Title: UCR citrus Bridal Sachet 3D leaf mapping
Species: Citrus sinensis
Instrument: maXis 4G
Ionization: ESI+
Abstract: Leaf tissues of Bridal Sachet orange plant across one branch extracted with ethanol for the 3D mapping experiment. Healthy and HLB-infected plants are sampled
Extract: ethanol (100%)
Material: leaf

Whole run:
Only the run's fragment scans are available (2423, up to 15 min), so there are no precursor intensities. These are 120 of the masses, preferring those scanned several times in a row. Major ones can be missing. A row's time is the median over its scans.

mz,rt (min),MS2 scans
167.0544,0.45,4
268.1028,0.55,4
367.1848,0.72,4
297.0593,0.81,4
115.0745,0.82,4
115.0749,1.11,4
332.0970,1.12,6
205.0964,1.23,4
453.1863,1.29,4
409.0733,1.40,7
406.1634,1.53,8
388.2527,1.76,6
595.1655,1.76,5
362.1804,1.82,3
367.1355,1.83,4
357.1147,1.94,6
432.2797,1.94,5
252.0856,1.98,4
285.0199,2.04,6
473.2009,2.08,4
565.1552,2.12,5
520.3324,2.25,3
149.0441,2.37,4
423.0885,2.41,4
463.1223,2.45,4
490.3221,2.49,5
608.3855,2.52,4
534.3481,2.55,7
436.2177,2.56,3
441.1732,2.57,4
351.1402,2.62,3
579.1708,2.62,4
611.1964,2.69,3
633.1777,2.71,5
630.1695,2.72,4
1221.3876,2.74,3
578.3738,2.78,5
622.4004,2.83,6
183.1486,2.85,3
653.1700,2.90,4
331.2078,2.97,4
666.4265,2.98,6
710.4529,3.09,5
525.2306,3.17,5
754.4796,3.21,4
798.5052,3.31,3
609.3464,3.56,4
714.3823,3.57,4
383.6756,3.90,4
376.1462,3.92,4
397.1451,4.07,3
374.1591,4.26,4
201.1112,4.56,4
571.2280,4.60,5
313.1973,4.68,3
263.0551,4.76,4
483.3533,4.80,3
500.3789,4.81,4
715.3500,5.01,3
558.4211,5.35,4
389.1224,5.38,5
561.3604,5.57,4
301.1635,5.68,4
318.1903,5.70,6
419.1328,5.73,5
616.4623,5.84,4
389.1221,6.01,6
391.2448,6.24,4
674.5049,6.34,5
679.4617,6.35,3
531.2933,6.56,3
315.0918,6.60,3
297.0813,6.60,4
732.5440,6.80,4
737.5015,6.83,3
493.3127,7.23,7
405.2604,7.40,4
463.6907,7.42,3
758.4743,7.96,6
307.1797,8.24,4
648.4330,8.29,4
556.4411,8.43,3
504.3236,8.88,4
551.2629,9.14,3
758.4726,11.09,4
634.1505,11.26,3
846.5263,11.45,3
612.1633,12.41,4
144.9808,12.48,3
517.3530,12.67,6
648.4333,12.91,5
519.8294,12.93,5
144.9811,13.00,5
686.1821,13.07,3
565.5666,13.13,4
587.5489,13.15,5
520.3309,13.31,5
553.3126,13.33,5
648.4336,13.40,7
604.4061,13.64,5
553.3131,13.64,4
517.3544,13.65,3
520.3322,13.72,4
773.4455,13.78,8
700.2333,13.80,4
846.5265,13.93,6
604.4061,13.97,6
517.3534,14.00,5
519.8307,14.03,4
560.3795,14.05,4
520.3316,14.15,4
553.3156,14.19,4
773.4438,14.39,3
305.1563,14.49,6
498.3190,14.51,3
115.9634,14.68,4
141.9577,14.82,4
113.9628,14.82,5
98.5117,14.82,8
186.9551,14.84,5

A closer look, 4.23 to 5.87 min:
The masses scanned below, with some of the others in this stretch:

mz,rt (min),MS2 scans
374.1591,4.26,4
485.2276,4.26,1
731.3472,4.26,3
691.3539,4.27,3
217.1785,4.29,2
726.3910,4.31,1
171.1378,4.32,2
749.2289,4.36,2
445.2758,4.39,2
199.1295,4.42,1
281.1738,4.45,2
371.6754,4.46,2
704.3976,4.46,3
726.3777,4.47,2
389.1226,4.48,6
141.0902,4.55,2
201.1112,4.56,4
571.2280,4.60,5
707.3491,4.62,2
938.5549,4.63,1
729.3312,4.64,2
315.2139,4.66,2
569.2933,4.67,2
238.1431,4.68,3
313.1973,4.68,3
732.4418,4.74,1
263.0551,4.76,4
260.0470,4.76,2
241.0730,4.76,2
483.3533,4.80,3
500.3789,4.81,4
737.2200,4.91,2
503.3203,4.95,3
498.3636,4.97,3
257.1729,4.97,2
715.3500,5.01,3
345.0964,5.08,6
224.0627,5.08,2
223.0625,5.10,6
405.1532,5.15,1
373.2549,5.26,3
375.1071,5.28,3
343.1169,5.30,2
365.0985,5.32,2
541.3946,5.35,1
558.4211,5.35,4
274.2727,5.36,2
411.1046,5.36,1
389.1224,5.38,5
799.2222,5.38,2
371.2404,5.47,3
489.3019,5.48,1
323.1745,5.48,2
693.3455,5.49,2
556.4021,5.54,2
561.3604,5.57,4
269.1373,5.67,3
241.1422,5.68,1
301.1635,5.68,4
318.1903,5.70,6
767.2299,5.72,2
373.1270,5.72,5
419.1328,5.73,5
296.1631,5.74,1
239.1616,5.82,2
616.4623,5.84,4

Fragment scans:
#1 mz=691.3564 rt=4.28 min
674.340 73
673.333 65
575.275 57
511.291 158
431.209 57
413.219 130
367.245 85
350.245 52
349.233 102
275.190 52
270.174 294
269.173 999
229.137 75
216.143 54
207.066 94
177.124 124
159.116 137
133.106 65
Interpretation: Formula only (level 4): C39H43FN8O3, [M+H]+.
Assigned peaks:
  673.333 C39H42FN8O2+
  275.190 C17H24FN2+
  229.137 C16H18F+

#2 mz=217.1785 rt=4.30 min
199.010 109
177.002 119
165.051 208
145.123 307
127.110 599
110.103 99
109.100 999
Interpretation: Likely formula C12H24O3 ([M+H]+, ion C12H25O3+).
Assigned peaks:
  145.123 C8H17O2+
  127.110 C8H15O+
  109.100 C8H13+

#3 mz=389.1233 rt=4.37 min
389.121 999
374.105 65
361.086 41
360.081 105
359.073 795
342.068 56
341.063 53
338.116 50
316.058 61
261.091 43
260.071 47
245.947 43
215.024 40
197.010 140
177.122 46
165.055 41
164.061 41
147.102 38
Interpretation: [M+H]+ of C20H20O8: 5-Demethylnobiletin, COc1ccc(-c2cc(=O)c3c(O)c(OC)c(OC)c(OC)c3o2)cc1OC, or an isomer much like it.
Assigned peaks:
  389.121 precursor
  359.073 C18H15O8+
  341.063 C18H13O7+
  261.091 C18H13O2+
  165.055 C9H9O3+
Ranked candidates for C20H20O8 [M+H]+:
  5-Demethylnobiletin, COc1ccc(-c2cc(=O)c3c(O)c(OC)c(OC)c(OC)c3o2)cc1OC (23%)
  UNII-8YB4C23QVN, COc1ccc(-c2cc(=O)c3c(OC)c(OC)c(O)c(OC)c3o2)cc1OC (7%)
  other (70%)

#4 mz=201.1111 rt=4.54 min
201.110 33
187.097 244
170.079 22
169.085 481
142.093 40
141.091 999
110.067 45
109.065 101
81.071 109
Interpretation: Likely formula C10H16O4 ([M+H]+, ion C10H17O4+).
Assigned peaks:
  201.110 precursor
  187.097 C9H15O4+
  169.085 C9H13O3+
  141.091 C8H13O2+
  109.065 C7H9O+
  81.071 C6H9+
Ranked candidates for C10H16O4 [M+H]+:
  dimethyl cyclohexanedicarboxylate, COC(=O)C1CCC(C(=O)OC)CC1 (21%)
  dimethyl cyclohexane-1,1-dicarboxylate, COC(=O)C1(C(=O)OC)CCCCC1 (8%)
  dimethyl (1R,2R)-cyclohexane-1,2-dicarboxylate, COC(=O)C1CCCCC1C(=O)OC (4%)
  dimethyl 3-methylcyclopentane-1,1-dicarboxylate, COC(=O)C1(C(=O)OC)CCC(C)C1 (4%)
  other (63%)

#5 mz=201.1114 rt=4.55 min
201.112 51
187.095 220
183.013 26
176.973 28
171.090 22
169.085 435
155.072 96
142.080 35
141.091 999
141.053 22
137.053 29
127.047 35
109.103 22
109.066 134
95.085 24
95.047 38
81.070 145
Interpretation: Likely formula C10H16O4 ([M+H]+, ion C10H17O4+).
Assigned peaks:
  201.112 precursor
  187.095 C9H15O4+
  169.085 C9H13O3+
  141.091 C8H13O2+
  109.066 C7H9O+
  81.070 C6H9+
Ranked candidates for C10H16O4 [M+H]+:
  dimethyl cyclohexanedicarboxylate, COC(=O)C1CCC(C(=O)OC)CC1 (21%)
  dimethyl cyclohexane-1,1-dicarboxylate, COC(=O)C1(C(=O)OC)CCCCC1 (8%)
  dimethyl (1R,2R)-cyclohexane-1,2-dicarboxylate, COC(=O)C1CCCCC1C(=O)OC (4%)
  dimethyl 3-methylcyclopentane-1,1-dicarboxylate, COC(=O)C1(C(=O)OC)CCC(C)C1 (4%)
  other (63%)

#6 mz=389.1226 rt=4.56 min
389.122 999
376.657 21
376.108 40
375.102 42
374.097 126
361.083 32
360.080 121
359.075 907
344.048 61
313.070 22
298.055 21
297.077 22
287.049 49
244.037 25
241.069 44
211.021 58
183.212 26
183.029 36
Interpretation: Likely formula C20H20O8 ([M+H]+, ion C20H21O8+). Class: Flavonoids.
Assigned peaks:
  389.122 precursor
  359.075 C18H15O8+
  241.069 C11H13O6+
  183.029 C8H7O5+

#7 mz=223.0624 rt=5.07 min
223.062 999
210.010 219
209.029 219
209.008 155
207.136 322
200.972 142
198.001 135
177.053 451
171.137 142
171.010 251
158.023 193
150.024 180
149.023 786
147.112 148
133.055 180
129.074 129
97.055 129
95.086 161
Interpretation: Likely calcium adduct ion: CaC10H15O3+. This scan alone may not settle the call.

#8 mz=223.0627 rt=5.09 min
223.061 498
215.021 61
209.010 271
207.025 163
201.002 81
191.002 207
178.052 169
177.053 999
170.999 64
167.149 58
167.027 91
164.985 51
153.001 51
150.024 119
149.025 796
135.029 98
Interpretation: Likely calcium adduct ion: CaC10H15O3+. This scan alone may not settle the call.

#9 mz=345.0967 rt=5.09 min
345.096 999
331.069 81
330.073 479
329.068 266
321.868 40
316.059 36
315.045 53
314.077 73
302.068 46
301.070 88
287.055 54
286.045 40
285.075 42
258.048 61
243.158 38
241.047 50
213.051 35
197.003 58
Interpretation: Likely formula C18H16O7 ([M+H]+, ion C18H17O7+). Class: Flavonoids.
Assigned peaks:
  345.096 precursor
  329.068 C17H13O7+
  301.070 C16H13O6+
  287.055 C15H11O6+
  285.075 C16H13O5+
  241.047 C14H9O4+
Ranked candidates for C18H16O7 [M+H]+:
  Cirsilineol, COc1cc(-c2cc(=O)c3c(O)c(OC)c(OC)cc3o2)ccc1O (10%)
  other (90%)

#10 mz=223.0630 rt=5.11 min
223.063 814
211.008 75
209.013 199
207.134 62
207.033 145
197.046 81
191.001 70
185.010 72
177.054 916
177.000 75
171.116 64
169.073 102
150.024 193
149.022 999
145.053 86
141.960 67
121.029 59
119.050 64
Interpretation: Likely calcium adduct ion: CaC10H15O3+.

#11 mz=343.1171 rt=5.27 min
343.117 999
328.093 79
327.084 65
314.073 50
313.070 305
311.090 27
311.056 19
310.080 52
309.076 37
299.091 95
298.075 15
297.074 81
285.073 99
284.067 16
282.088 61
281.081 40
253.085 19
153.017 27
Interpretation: Neutral formula C19H18O6 ([M+H]+); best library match Scutellarein tetramethyl ether, SMILES c1cc(OC)ccc1-c1cc(=O)c2c(OC)c(OC)c(OC)cc2o1.
Assigned peaks:
  343.117 precursor
  327.084 C18H15O6+
  313.070 C17H13O6+
  311.090 C18H15O5+
  309.076 C18H13O5+
  299.091 C17H15O5+
  297.074 C17H13O5+
  285.073 C16H13O5+
  281.081 C17H13O4+
  253.085 C16H13O3+
  153.017 C7H5O4+

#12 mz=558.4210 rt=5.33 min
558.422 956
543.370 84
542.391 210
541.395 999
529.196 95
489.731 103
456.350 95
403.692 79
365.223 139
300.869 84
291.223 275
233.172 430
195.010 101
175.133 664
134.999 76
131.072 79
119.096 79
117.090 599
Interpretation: Ion formula C27H60NO10+; adduct and structure open. Another ion of the same compound would help confirm this.
Assigned peaks:
  558.422 precursor
  542.391 C26H56NO10+
  541.395 C27H57O10+
  233.172 C12H25O4+
  175.133 C9H19O3+
  117.090 C6H13O2+

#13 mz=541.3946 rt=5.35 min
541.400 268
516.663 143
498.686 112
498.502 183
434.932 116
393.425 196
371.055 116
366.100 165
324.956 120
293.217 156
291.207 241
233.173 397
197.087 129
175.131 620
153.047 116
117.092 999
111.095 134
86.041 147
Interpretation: Likely PPG (9), CC(O)COC(C)COC(C)COC(C)COC(C)COC(C)COC(C)COC(C)COC(C)CO (C27H56O10, [M+H]+).
Assigned peaks:
  291.207 C22H27+
  233.173 C12H25O4+
  175.131 C9H19O3+
  117.092 C6H13O2+
Ranked candidates for C27H56O10 [M+H]+:
  PPG (9), CC(O)COC(C)COC(C)COC(C)COC(C)COC(C)COC(C)COC(C)COC(C)CO (83%)
  other (17%)

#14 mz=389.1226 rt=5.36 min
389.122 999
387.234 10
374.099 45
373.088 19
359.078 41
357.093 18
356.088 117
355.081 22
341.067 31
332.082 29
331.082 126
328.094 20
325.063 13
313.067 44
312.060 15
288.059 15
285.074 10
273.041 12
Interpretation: Formula C20H20O8, ion [M+H]+. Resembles Artemetin (COc1ccc(-c2oc3cc(OC)c(OC)c(O)c3c(=O)c2OC)cc1OC) but not peak for peak; possibly an isomer.
Assigned peaks:
  389.122 precursor
  373.088 C19H17O8+
  355.081 C19H15O7+
  341.067 C18H13O7+
  331.082 C17H15O7+
  313.067 C17H13O6+
  285.074 C16H13O5+

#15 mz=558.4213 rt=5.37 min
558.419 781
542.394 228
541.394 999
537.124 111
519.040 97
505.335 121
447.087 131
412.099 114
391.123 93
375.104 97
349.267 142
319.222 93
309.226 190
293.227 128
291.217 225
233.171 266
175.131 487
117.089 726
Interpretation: Elutes with scan 13, and together they fit one molecule, C27H56O10, as [M+H]+ there and [M+NH4]+ here. That would make the ion C27H60NO10+.
Assigned peaks:
  558.419 precursor
  541.394 C27H57O10+
  309.226 C15H33O6+
  293.227 C22H29+
  291.217 C15H31O5+
  175.131 C9H19O3+
  117.089 C6H13O2+

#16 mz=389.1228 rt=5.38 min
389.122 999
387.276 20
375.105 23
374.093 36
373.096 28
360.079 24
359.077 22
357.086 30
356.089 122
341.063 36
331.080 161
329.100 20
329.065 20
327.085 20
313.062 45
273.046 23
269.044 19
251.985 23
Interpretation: Likely formula C20H20O8 ([M+H]+, ion C20H21O8+).
Assigned peaks:
  389.122 precursor
  375.105 C19H19O8+
  359.077 C18H15O8+
  341.063 C18H13O7+
  331.080 C17H15O7+
  329.100 C18H17O6+
  329.065 C17H13O7+
  327.085 C18H15O6+
  269.044 C15H9O5+
Ranked candidates for C20H20O8 [M+H]+:
  Artemetin, COc1ccc(-c2oc3cc(OC)c(OC)c(O)c3c(=O)c2OC)cc1OC (26%)
  5-Demethylnobiletin, COc1ccc(-c2cc(=O)c3c(O)c(OC)c(OC)c(OC)c3o2)cc1OC (5%)
  Umuhengerin, COc1cc(-c2cc(=O)c3c(O)c(OC)c(OC)cc3o2)cc(OC)c1OC (5%)
  COc1ccc(-c2oc3c(OC)c(OC)cc(OC)c3c(=O)c2O)cc1OC (4%)
  COc1cc2oc(-c3cc(OC)c(OC)c(OC)c3)cc(=O)c2c(OC)c1O (4%)
  other (56%)

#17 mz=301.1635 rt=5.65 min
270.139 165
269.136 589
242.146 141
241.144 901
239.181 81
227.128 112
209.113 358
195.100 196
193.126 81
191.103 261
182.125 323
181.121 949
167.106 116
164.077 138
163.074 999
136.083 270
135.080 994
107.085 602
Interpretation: Likely formula C15H24O6 ([M+H]+, ion C15H25O6+).
Assigned peaks:
  269.136 C14H21O5+
  241.144 C13H21O4+
  227.128 C12H19O4+
  195.100 C11H15O3+
  181.121 C11H17O2+
  167.106 C10H15O2+
  163.074 C10H11O2+
  135.080 C9H11O+
  107.085 C8H11+

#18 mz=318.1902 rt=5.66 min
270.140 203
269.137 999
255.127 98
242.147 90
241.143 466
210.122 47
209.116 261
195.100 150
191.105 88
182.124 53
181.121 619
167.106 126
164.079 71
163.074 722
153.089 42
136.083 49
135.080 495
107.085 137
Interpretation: Appears at about the same time as scan 17, and the two masses fit one molecule, C15H24O6, as [M+H]+ there and [M+NH4]+ here. So this ion is probably C15H28NO6+.
Assigned peaks:
  269.137 C14H21O5+
  241.143 C13H21O4+
  209.116 C12H17O3+
  191.105 C12H15O2+
  181.121 C11H17O2+
  167.106 C10H15O2+
  163.074 C10H11O2+
  135.080 C9H11O+
  107.085 C8H11+

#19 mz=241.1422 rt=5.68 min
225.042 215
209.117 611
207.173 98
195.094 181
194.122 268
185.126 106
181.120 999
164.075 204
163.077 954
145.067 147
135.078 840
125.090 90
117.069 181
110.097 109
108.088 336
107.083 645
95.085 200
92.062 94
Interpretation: Ion formula C13H21O4+; adduct and structure open. This scan alone may not settle the call. Some main peaks are unassigned, so the spectrum may be mixed.

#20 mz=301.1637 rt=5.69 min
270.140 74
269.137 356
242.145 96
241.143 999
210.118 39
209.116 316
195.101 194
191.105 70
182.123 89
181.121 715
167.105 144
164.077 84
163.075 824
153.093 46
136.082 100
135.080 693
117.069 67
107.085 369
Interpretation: Likely formula C15H24O6 ([M+H]+, ion C15H25O6+).
Assigned peaks:
  269.137 C14H21O5+
  241.143 C13H21O4+
  209.116 C12H17O3+
  195.101 C11H15O3+
  191.105 C12H15O2+
  181.121 C11H17O2+
  167.105 C10H15O2+
  163.075 C10H11O2+
  135.080 C9H11O+
  117.069 C9H9+
  107.085 C8H11+

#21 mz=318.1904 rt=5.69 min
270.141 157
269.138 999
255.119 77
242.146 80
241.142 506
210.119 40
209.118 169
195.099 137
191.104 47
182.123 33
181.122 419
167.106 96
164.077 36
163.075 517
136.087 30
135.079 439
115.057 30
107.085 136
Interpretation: Elutes with scan 17, and the two masses fit one molecule, C15H24O6, as [M+H]+ there and [M+NH4]+ here. That would make the ion C15H28NO6+.
Assigned peaks:
  269.138 C14H21O5+
  255.119 C13H19O5+
  241.142 C13H21O4+
  209.118 C12H17O3+
  191.104 C12H15O2+
  181.122 C11H17O2+
  167.106 C10H15O2+
  163.075 C10H11O2+
  135.079 C9H11O+
  107.085 C8H11+

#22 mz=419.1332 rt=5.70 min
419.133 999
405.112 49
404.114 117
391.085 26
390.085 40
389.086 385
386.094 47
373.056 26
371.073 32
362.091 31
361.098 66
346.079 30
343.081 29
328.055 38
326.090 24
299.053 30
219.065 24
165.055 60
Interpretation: Likely formula C21H22O9 ([M+H]+, ion C21H23O9+).
Assigned peaks:
  419.133 precursor
  389.086 C19H17O9+
  371.073 C19H15O8+
  343.081 C18H15O7+
  299.053 C16H11O6+
  219.065 C12H11O4+
  165.055 C9H9O3+
Ranked candidates for C21H22O9 [M+H]+:
  Natsudaidain, COc1ccc(-c2oc3c(OC)c(OC)c(OC)c(OC)c3c(=O)c2O)cc1OC (9%)
  8-Hydroxy-3,5,7,3',4',5'-hexamethoxyflavone, COc1cc(-c2oc3c(O)c(OC)cc(OC)c3c(=O)c2OC)cc(OC)c1OC (8%)
  Gardenin A, COc1cc(-c2cc(=O)c3c(O)c(OC)c(OC)c(OC)c3o2)cc(OC)c1OC (4%)
  COc1cc(-c2oc3c(OC)cc(OC)c(O)c3c(=O)c2OC)cc(OC)c1OC (3%)
  other (76%)

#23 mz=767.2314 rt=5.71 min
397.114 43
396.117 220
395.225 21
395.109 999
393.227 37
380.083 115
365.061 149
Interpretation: Ion formula C40H40NaO14+; adduct and structure open.

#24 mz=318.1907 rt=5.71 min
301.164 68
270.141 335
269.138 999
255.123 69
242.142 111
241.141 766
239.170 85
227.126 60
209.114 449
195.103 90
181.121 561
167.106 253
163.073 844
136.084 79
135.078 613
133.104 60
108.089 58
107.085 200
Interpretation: Elutes with scan 17, and the two masses fit one molecule, C15H24O6, as [M+H]+ there and [M+NH4]+ here. The ion is then C15H28NO6+.
Assigned peaks:
  301.164 C15H25O6+
  269.138 C14H21O5+
  255.123 C13H19O5+
  241.141 C13H21O4+
  227.126 C12H19O4+
  181.121 C11H17O2+
  167.106 C10H15O2+
  163.073 C10H11O2+
  135.078 C9H11O+
  107.085 C8H11+

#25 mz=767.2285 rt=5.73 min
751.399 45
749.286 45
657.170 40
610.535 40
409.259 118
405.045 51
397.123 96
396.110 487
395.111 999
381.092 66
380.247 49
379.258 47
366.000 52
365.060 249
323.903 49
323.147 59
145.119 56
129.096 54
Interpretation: Ion formula C40H40NaO14+; adduct and structure open. This scan alone may not settle the call.

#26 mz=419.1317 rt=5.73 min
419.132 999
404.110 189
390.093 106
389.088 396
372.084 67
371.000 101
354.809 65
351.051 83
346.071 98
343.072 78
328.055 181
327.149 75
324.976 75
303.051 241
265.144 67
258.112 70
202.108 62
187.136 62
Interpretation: Ion formula probably C21H23O9+.

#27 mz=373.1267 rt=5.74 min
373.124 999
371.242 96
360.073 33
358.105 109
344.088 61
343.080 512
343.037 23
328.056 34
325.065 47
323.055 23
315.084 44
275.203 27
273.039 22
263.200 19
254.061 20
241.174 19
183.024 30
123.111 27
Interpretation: Likely formula C20H20O7 ([M+H]+, ion C20H21O7+).
Assigned peaks:
  373.124 precursor
  343.080 C18H15O7+
  315.084 C17H15O6+
  273.039 C14H9O6+
Ranked candidates for C20H20O7 [M+H]+:
  Auranetin, COc1ccc(-c2oc3c(OC)c(OC)c(OC)cc3c(=O)c2OC)cc1 (10%)
  Tangeritin, COc1ccc(-c2cc(=O)c3c(OC)c(OC)c(OC)c(OC)c3o2)cc1 (3%)
  other (87%)

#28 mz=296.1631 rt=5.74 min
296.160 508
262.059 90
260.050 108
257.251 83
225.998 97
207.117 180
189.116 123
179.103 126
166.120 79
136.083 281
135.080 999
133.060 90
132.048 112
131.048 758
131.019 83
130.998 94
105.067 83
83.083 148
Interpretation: Ranked ion formulas (unconfirmed): C11H26N3O4S+, score 0.11.

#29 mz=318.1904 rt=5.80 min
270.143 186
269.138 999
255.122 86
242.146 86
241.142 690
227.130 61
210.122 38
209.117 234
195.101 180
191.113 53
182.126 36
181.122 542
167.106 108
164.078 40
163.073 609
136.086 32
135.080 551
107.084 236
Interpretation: Elutes with scan 17, and the two masses fit one molecule, C15H24O6, as [M+H]+ there and [M+NH4]+ here. So this ion is probably C15H28NO6+.
Assigned peaks:
  269.138 C14H21O5+
  255.122 C13H19O5+
  241.142 C13H21O4+
  209.117 C12H17O3+
  181.122 C11H17O2+
  167.106 C10H15O2+
  163.073 C10H11O2+
  135.080 C9H11O+
  107.084 C8H11+

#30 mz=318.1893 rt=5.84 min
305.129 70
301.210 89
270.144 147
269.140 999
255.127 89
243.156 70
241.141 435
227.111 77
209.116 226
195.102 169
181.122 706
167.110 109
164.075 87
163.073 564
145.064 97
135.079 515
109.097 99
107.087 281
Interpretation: Comes out with scan 17, and the two masses fit one molecule, C15H24O6, as [M+H]+ there and [M+NH4]+ here. So this ion is probably C15H28NO6+.
Assigned peaks:
  269.140 C14H21O5+
  243.156 C13H23O4+
  241.141 C13H21O4+
  209.116 C12H17O3+
  181.122 C11H17O2+
  163.073 C10H11O2+
  145.064 C10H9O+
  135.079 C9H11O+

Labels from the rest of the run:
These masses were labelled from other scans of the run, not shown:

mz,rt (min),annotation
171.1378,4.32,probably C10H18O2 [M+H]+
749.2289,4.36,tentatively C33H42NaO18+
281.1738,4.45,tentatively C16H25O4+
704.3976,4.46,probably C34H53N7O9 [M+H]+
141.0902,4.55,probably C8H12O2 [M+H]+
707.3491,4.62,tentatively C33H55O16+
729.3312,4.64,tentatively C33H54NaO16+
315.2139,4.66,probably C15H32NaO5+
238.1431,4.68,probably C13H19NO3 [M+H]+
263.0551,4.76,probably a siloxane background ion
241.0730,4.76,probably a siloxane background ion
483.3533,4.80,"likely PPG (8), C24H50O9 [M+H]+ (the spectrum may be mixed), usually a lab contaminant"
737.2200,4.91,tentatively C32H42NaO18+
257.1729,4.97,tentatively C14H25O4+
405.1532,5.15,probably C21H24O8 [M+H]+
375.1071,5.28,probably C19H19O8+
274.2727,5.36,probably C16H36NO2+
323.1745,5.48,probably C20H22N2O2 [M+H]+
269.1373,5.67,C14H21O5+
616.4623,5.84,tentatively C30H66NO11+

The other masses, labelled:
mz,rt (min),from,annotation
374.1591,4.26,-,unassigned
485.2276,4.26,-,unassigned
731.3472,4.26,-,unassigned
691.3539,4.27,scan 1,probably C39H43FN8O3 [M+H]+
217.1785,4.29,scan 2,probably C12H24O3 [M+H]+
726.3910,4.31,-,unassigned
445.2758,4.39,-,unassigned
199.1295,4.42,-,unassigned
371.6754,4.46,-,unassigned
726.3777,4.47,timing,probably [M+Na]+ of the molecule that gives 704.3976 (C34H53N7O9)
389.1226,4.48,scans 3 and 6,"5-Demethylnobiletin or an isomer, C20H20O8 [M+H]+"
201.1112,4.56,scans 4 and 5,probably C10H16O4 [M+H]+
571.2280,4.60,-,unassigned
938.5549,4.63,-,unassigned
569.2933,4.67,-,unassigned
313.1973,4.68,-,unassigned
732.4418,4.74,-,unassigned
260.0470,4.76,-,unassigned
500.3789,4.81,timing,"probably [M+NH4]+ of the molecule that gives 483.3533 (likely PPG (8)), usually a lab contaminant"
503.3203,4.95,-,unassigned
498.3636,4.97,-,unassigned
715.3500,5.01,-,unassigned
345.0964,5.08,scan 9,probably C18H16O7 [M+H]+
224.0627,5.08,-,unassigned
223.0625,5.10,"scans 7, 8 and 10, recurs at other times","probably a calcium adduct ion (perhaps background, or a peak's tail)"
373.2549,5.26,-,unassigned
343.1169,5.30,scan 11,"putatively Scutellarein tetramethyl ether, C19H18O6 [M+H]+"
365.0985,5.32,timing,probably [M+Na]+ of the molecule that gives 343.1169 (putatively Scutellarein tetramethyl ether)
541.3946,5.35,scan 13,"likely PPG (9), C27H56O10 [M+H]+, usually a lab contaminant"
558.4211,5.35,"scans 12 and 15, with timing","probably [M+NH4]+ of the molecule that gives 541.3946 (likely PPG (9)), usually a lab contaminant"
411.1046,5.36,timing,probably [M+Na]+ of the molecule that gives 389.1224 (tentatively Artemetin or an isomer)
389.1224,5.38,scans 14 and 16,"tentatively Artemetin or an isomer, C20H20O8 [M+H]+"
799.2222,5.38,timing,probably [2M+Na]+ of the molecule that gives 389.1224 (tentatively Artemetin or an isomer)
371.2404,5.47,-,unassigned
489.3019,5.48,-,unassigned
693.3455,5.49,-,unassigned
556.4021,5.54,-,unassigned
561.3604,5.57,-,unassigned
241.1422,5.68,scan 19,probably C13H21O4+ (the spectrum may be mixed)
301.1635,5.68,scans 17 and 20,probably C15H24O6 [M+H]+
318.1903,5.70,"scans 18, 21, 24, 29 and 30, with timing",probably [M+NH4]+ of the molecule that gives 301.1635 (C15H24O6)
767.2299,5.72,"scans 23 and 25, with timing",probably [2M+Na]+ of the molecule that gives 373.1270 (C20H20O7)
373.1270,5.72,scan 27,probably C20H20O7 [M+H]+
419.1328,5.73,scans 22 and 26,probably C21H22O9 [M+H]+
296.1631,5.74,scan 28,unassigned
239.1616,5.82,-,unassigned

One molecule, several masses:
- At 4.46 min, 2 masses probably come from one molecule, C34H53N7O9: 704.3976 [M+H]+ and 726.3777 [M+Na]+.
- At 4.80 min, 2 masses probably come from one molecule, likely PPG (8) (C24H50O9), usually a lab contaminant: 483.3533 [M+H]+ and 500.3789 [M+NH4]+.
- At 5.30 min, 2 masses probably come from one molecule, putatively Scutellarein tetramethyl ether (C19H18O6): 343.1169 [M+H]+ and 365.0985 [M+Na]+.
- At 5.35 min, 2 masses probably come from one molecule, likely PPG (9) (C27H56O10), usually a lab contaminant: 541.3946 [M+H]+ and 558.4211 [M+NH4]+.
- At 5.38 min, 3 masses probably come from one molecule, tentatively Artemetin or an isomer (C20H20O8): 389.1224 [M+H]+, 411.1046 [M+Na]+ and 799.2222 [2M+Na]+.
- At 5.68 min, 2 masses probably come from one molecule, C15H24O6: 301.1635 [M+H]+ and 318.1903 [M+NH4]+.
- At 5.72 min, 2 masses probably come from one molecule, C20H20O7: 373.1270 [M+H]+ and 767.2299 [2M+Na]+.